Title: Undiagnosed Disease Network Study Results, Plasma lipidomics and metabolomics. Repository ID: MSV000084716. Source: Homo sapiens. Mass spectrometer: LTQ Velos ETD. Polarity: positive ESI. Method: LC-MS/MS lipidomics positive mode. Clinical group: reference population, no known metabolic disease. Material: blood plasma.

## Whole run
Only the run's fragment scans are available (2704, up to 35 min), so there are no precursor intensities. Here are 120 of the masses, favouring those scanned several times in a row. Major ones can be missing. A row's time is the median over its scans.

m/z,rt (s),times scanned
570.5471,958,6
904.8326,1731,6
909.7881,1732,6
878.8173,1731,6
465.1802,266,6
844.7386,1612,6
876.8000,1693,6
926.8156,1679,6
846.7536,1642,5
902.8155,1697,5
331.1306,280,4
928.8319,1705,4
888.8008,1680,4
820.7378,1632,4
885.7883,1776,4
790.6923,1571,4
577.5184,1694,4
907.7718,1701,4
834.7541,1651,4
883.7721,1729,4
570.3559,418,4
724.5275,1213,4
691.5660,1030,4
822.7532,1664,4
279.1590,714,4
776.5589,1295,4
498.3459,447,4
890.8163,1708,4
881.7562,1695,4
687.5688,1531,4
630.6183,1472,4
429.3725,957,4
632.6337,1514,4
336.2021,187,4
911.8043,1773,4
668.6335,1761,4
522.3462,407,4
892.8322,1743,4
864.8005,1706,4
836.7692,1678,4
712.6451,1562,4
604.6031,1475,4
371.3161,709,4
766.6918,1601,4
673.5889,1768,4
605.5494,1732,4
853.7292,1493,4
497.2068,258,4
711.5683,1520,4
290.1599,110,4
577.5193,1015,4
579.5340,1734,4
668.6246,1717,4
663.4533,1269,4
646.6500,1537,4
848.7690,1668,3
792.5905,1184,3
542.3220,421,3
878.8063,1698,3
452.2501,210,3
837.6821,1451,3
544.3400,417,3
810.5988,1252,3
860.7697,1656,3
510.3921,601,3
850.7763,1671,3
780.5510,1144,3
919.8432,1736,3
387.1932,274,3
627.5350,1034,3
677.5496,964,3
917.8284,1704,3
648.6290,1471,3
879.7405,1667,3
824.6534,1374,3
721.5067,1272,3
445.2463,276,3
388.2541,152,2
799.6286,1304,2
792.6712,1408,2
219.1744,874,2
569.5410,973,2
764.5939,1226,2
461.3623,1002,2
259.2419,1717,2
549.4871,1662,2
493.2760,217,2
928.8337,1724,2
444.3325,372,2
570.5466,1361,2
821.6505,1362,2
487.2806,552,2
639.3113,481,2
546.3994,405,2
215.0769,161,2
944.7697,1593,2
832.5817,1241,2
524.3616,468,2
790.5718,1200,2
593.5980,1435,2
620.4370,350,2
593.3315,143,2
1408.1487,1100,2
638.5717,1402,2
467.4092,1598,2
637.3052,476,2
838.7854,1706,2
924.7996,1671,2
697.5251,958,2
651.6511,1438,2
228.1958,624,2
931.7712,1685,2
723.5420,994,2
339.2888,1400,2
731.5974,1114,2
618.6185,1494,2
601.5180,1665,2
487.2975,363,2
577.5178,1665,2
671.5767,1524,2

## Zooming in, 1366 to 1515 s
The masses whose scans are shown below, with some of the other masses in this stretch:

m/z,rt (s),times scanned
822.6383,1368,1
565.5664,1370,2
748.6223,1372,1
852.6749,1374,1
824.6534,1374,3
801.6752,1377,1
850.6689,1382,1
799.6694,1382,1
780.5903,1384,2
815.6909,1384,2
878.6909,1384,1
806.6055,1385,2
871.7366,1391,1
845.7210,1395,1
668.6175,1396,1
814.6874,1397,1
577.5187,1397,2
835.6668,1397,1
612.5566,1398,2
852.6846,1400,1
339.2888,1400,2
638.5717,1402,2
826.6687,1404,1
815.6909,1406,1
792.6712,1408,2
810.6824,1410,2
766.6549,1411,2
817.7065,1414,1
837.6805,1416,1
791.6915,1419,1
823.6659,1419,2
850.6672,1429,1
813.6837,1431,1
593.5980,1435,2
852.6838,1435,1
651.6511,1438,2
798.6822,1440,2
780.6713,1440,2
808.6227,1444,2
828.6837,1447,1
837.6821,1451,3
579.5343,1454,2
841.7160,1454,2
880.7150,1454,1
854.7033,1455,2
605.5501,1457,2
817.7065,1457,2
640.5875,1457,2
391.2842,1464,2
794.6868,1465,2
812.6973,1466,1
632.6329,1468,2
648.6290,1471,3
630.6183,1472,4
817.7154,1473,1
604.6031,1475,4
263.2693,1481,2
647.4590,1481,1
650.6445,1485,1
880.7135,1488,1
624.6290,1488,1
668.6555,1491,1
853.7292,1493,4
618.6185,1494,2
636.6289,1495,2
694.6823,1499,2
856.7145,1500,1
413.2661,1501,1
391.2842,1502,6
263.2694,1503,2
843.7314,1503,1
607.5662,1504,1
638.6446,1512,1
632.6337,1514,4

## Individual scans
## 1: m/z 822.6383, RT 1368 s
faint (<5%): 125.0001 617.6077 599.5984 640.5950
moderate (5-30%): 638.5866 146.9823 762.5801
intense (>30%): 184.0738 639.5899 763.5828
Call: Assigned ions: 762.5801 C45H81NO6P+, 638.5866 C43H76NO2+, 184.0738 C5H15NO4P+. A weak lead: PC O-40:5, C48H88NO7P, [M+H]+.

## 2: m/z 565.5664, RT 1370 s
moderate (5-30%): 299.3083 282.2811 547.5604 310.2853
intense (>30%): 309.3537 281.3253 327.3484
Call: Ion formula C36H73N2O2+; adduct and structure open. This scan alone may not settle the call.

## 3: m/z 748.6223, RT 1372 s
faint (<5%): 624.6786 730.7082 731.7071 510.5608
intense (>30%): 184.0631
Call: Ion formula probably C42H87NO7P+. This scan alone may not settle the call.

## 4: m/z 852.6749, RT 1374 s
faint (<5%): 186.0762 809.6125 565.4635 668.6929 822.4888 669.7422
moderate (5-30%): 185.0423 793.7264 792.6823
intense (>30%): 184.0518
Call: A weak lead: PC O-42:5, C50H92NO7P, [M+H]+. The selected precursor is its M+2 isotope peak. (p = 0.67)

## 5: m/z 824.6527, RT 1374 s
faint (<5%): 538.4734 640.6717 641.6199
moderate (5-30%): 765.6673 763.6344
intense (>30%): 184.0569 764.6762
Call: Ion formula probably C48H91NO7P+. This scan alone may not settle the call.

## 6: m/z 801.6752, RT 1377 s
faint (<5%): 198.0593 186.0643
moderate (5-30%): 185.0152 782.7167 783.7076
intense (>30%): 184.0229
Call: Ion formula probably C46H92N2O6P+. The selected precursor is its M+2 isotope peak.

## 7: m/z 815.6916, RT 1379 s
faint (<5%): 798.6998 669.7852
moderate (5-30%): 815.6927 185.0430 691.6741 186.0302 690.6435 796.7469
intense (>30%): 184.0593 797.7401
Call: Ion formula probably C47H94N2O6P+. The selected precursor is its M+2 isotope peak.

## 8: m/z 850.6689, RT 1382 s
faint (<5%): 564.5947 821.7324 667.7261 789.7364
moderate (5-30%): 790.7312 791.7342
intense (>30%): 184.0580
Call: Ion formula probably C50H93NO7P+. This scan alone may not settle the call.

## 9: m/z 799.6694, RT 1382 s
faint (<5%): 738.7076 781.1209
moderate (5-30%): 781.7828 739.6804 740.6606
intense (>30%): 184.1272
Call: Ion formula probably C46H92N2O6P+. This scan alone may not settle the call. Some main peaks are unassigned, so the spectrum may be mixed.

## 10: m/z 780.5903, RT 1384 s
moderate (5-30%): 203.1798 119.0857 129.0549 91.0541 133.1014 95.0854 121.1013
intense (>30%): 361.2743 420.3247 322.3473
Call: Peaks explained: 361.2743 C23H37O3+, 322.3473 C22H44N+, 203.1798 C15H23+. Ion formula C45H83NO7P+; adduct and structure open. (p = 1.00) Class: Glycerophospholipids.

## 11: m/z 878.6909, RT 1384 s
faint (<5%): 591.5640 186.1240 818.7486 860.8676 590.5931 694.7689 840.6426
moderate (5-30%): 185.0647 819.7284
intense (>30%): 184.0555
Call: Ion formula probably C52H95NO7P+. The selected precursor is its M+2 isotope peak.

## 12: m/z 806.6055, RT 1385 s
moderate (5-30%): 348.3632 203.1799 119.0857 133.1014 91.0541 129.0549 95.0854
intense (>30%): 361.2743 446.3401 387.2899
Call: Ion formula C47H85NO7P+; adduct and structure open. (p = 0.97) Class: Glycerophospholipids.

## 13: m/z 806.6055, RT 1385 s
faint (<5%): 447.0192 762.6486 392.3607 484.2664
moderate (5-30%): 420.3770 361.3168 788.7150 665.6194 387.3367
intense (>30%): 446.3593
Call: Ion formula probably C47H85NO7P+.

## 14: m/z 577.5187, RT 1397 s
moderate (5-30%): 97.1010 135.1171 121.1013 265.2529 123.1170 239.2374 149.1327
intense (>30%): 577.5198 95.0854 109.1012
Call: Ion formula C37H69O4+; adduct and structure open. (p = 1.00) Class: Glycerolipids.

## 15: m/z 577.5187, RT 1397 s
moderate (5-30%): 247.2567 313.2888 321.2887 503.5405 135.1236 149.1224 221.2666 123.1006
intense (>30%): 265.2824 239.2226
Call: Ion formula probably C37H69O4+. This scan alone may not settle the call.

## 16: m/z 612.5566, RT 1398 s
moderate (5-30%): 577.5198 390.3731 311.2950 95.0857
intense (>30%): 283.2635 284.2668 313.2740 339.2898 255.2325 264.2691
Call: Ion formula C37H74NO5+; adduct and structure open. (p = 1.00) Class: Glycerolipids.

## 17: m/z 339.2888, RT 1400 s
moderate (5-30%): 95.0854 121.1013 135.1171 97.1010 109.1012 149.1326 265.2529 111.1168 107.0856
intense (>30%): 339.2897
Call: Ion formula C21H39O3+; adduct and structure open. (p = 1.00)

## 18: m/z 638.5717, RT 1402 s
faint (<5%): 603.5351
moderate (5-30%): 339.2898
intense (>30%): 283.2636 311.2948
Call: Ion C39H76NO5+, likely [M+NH4]+ of C39H72O5; structure open. (p = 0.99) Class: Glycerolipids.

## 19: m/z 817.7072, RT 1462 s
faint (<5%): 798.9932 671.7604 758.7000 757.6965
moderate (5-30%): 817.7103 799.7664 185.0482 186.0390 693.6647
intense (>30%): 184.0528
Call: Ion formula probably C47H96N2O6P+. The selected precursor is its M+2 isotope peak. (p = 0.60)

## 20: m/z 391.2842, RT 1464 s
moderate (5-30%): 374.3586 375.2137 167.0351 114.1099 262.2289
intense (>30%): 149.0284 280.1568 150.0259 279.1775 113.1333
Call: Ion C24H39O4+, likely [M+H]+ of C24H38O4; structure open. Some main peaks are unassigned, so the spectrum may be mixed.

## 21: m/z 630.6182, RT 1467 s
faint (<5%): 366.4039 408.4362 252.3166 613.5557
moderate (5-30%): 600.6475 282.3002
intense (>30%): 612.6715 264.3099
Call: Ion formula C42H80NO2+; adduct and structure open. This scan alone may not settle the call. Some main peaks are unassigned, so the spectrum may be mixed.

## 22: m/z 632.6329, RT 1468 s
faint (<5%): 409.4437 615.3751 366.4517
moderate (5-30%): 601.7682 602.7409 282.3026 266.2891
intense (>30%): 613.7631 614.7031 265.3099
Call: Reads as inorganic or metal-containing ion. (p = 0.80)

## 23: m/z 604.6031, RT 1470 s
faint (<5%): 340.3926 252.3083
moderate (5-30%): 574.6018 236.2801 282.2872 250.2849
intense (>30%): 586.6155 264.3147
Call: Ion formula C40H78NO2+; adduct and structure open. This scan alone may not settle the call. Some main peaks are unassigned, so the spectrum may be mixed.

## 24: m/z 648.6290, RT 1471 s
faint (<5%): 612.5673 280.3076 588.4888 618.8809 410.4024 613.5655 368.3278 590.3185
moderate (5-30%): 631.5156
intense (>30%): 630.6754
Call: Ion formula C42H82NO3+; adduct and structure open. This scan alone may not settle the call. Some main peaks are unassigned, so the spectrum may be mixed.

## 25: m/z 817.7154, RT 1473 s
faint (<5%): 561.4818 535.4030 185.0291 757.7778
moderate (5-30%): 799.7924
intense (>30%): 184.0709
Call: Ion formula C47H98N2O6P+; adduct and structure open. Some main peaks are unassigned, so the spectrum may be mixed.

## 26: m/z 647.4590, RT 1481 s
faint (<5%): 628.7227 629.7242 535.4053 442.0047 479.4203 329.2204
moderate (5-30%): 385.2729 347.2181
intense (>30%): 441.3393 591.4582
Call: Ion formula C42H64O3P+; adduct and structure open. This scan alone may not settle the call.

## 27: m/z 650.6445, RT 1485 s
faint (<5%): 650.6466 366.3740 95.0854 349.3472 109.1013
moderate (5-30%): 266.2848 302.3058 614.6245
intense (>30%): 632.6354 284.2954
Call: Neutral losses: H2O to 632.6354. A weak lead: Cer 42:1;O2, C42H83NO3, [M+H]+. (p = 0.67)

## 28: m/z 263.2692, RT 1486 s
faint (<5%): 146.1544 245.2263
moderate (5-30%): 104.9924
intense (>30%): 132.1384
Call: Ion formula probably C14H35N2O2+. (p = 0.74)

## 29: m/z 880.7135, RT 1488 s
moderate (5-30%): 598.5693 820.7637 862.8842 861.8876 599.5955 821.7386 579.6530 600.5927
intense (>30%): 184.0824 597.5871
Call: Ion formula probably C52H99NO7P+. This scan alone may not settle the call.

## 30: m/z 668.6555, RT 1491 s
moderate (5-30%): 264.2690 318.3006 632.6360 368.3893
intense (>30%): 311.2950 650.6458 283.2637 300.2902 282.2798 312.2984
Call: Neutral losses: H2O to 650.6458, 2 H2O to 632.6360. Probably Cer 42:0;O3, C42H85NO4, as [M+H]+. (p = 0.75)

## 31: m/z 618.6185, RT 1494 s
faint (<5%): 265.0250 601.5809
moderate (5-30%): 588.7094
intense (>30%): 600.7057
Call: Ion formula C41H80NO2+; adduct and structure open. This scan alone may not settle the call. Some main peaks are unassigned, so the spectrum may be mixed.

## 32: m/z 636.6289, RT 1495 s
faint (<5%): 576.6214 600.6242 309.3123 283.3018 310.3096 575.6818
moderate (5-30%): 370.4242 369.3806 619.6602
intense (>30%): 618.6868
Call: Ion formula probably C41H82NO3+. Some main peaks are unassigned, so the spectrum may be mixed.

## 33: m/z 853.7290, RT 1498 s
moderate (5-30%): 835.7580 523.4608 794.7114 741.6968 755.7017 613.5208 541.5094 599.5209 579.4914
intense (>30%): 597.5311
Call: Ion formula probably C55H97O6+. Some main peaks are unassigned, so the spectrum may be mixed.

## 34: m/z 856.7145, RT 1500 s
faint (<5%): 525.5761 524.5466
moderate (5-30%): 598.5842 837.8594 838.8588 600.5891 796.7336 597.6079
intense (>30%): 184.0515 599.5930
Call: Probably PC O-42:2, C50H98NO7P, as [M+H]+. This scan alone may not settle the call. (p = 0.71)

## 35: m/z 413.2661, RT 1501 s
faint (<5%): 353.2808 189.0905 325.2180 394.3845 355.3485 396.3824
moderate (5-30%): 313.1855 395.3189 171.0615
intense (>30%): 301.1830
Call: Ion formula probably C24H38NaO4+. This scan alone may not settle the call.

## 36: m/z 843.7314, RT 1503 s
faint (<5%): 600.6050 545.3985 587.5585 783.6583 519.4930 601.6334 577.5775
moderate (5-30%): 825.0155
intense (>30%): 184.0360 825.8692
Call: Ion formula probably C49H100N2O6P+. This scan alone may not settle the call.

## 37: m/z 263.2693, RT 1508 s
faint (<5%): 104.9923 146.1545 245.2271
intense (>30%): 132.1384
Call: Ion formula probably C14H35N2O2+. (p = 0.74)

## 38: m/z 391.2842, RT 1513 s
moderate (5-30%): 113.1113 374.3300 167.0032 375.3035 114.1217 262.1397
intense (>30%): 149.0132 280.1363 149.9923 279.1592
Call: Ion formula probably C24H39O4+. Some main peaks are unassigned, so the spectrum may be mixed.

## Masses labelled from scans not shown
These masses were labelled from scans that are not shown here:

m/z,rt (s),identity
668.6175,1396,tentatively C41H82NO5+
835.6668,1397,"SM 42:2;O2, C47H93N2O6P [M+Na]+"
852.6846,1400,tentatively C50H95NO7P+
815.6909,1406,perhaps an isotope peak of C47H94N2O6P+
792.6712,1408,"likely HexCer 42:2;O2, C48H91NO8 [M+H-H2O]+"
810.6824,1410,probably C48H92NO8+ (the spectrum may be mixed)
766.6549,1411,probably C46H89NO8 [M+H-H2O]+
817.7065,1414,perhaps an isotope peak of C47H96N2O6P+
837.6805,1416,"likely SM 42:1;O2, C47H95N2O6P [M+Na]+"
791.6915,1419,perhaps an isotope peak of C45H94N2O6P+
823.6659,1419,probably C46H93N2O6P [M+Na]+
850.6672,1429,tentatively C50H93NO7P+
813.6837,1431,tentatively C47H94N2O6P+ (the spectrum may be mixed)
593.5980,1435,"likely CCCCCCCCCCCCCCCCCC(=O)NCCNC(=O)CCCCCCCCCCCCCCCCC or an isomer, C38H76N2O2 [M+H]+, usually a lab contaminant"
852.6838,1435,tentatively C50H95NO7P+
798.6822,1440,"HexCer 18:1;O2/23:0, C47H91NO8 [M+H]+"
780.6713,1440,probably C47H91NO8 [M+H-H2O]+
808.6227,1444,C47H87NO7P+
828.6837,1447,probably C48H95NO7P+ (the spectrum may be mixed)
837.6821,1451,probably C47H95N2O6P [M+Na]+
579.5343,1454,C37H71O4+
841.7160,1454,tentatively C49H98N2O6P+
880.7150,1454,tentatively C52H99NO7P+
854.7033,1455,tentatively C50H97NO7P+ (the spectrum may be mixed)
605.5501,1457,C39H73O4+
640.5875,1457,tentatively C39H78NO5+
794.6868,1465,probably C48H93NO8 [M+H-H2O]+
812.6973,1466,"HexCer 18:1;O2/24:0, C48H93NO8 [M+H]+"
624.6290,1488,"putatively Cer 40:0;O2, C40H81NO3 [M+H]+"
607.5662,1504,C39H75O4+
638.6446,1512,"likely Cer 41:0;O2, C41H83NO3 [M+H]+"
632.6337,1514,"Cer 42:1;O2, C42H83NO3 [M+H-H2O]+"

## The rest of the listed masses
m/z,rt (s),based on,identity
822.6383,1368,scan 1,"tentatively PC O-40:5, C48H88NO7P [M+H]+"
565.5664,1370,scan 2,probably C36H73N2O2+
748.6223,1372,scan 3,tentatively C42H87NO7P+
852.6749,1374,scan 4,perhaps an isotope peak of C50H93NO7P+
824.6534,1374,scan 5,tentatively C48H91NO7P+
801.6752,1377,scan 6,perhaps an isotope peak of C46H92N2O6P+
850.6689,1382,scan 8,tentatively C50H93NO7P+
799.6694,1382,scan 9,tentatively C46H92N2O6P+ (the spectrum may be mixed)
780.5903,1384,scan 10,C45H83NO7P+
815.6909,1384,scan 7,perhaps an isotope peak of C47H94N2O6P+
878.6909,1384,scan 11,perhaps an isotope peak of C52H95NO7P+
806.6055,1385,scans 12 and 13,C47H85NO7P+
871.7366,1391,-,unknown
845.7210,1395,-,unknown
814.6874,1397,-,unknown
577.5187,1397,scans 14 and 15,C37H69O4+
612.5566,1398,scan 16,C37H74NO5+
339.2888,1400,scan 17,C21H39O3+
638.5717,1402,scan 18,probably C39H72O5 [M+NH4]+
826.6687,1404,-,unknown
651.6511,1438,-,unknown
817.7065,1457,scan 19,perhaps an isotope peak of C47H96N2O6P+
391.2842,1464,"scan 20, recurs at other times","probably C24H38O4 [M+H]+ (the spectrum may be mixed) (perhaps background, or a peak's tail)"
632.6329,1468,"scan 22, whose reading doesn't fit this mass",unknown
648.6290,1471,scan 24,probably C42H82NO3+ (the spectrum may be mixed)
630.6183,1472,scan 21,probably C42H80NO2+ (the spectrum may be mixed)
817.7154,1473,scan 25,probably C47H98N2O6P+ (the spectrum may be mixed)
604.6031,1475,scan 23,probably C40H78NO2+ (the spectrum may be mixed)
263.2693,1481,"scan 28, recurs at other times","tentatively C14H35N2O2+ (perhaps background, or a peak's tail)"
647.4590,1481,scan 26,probably C42H64O3P+
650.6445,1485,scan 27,"tentatively Cer 42:1;O2, C42H83NO3 [M+H]+"
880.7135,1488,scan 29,tentatively C52H99NO7P+
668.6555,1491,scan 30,"likely Cer 42:0;O3, C42H85NO4 [M+H]+"
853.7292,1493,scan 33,tentatively C55H97O6+ (the spectrum may be mixed)
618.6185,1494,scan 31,probably C41H80NO2+ (the spectrum may be mixed)
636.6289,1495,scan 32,tentatively C41H82NO3+ (the spectrum may be mixed)
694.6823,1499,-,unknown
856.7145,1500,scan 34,"likely PC O-42:2, C50H98NO7P [M+H]+"
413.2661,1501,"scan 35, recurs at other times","tentatively C24H38NaO4+ (perhaps background, or a peak's tail)"
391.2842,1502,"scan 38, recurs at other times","tentatively C24H39O4+ (the spectrum may be mixed) (perhaps background, or a peak's tail)"
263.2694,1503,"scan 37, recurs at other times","tentatively C14H35N2O2+ (perhaps background, or a peak's tail)"
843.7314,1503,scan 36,tentatively C49H100N2O6P+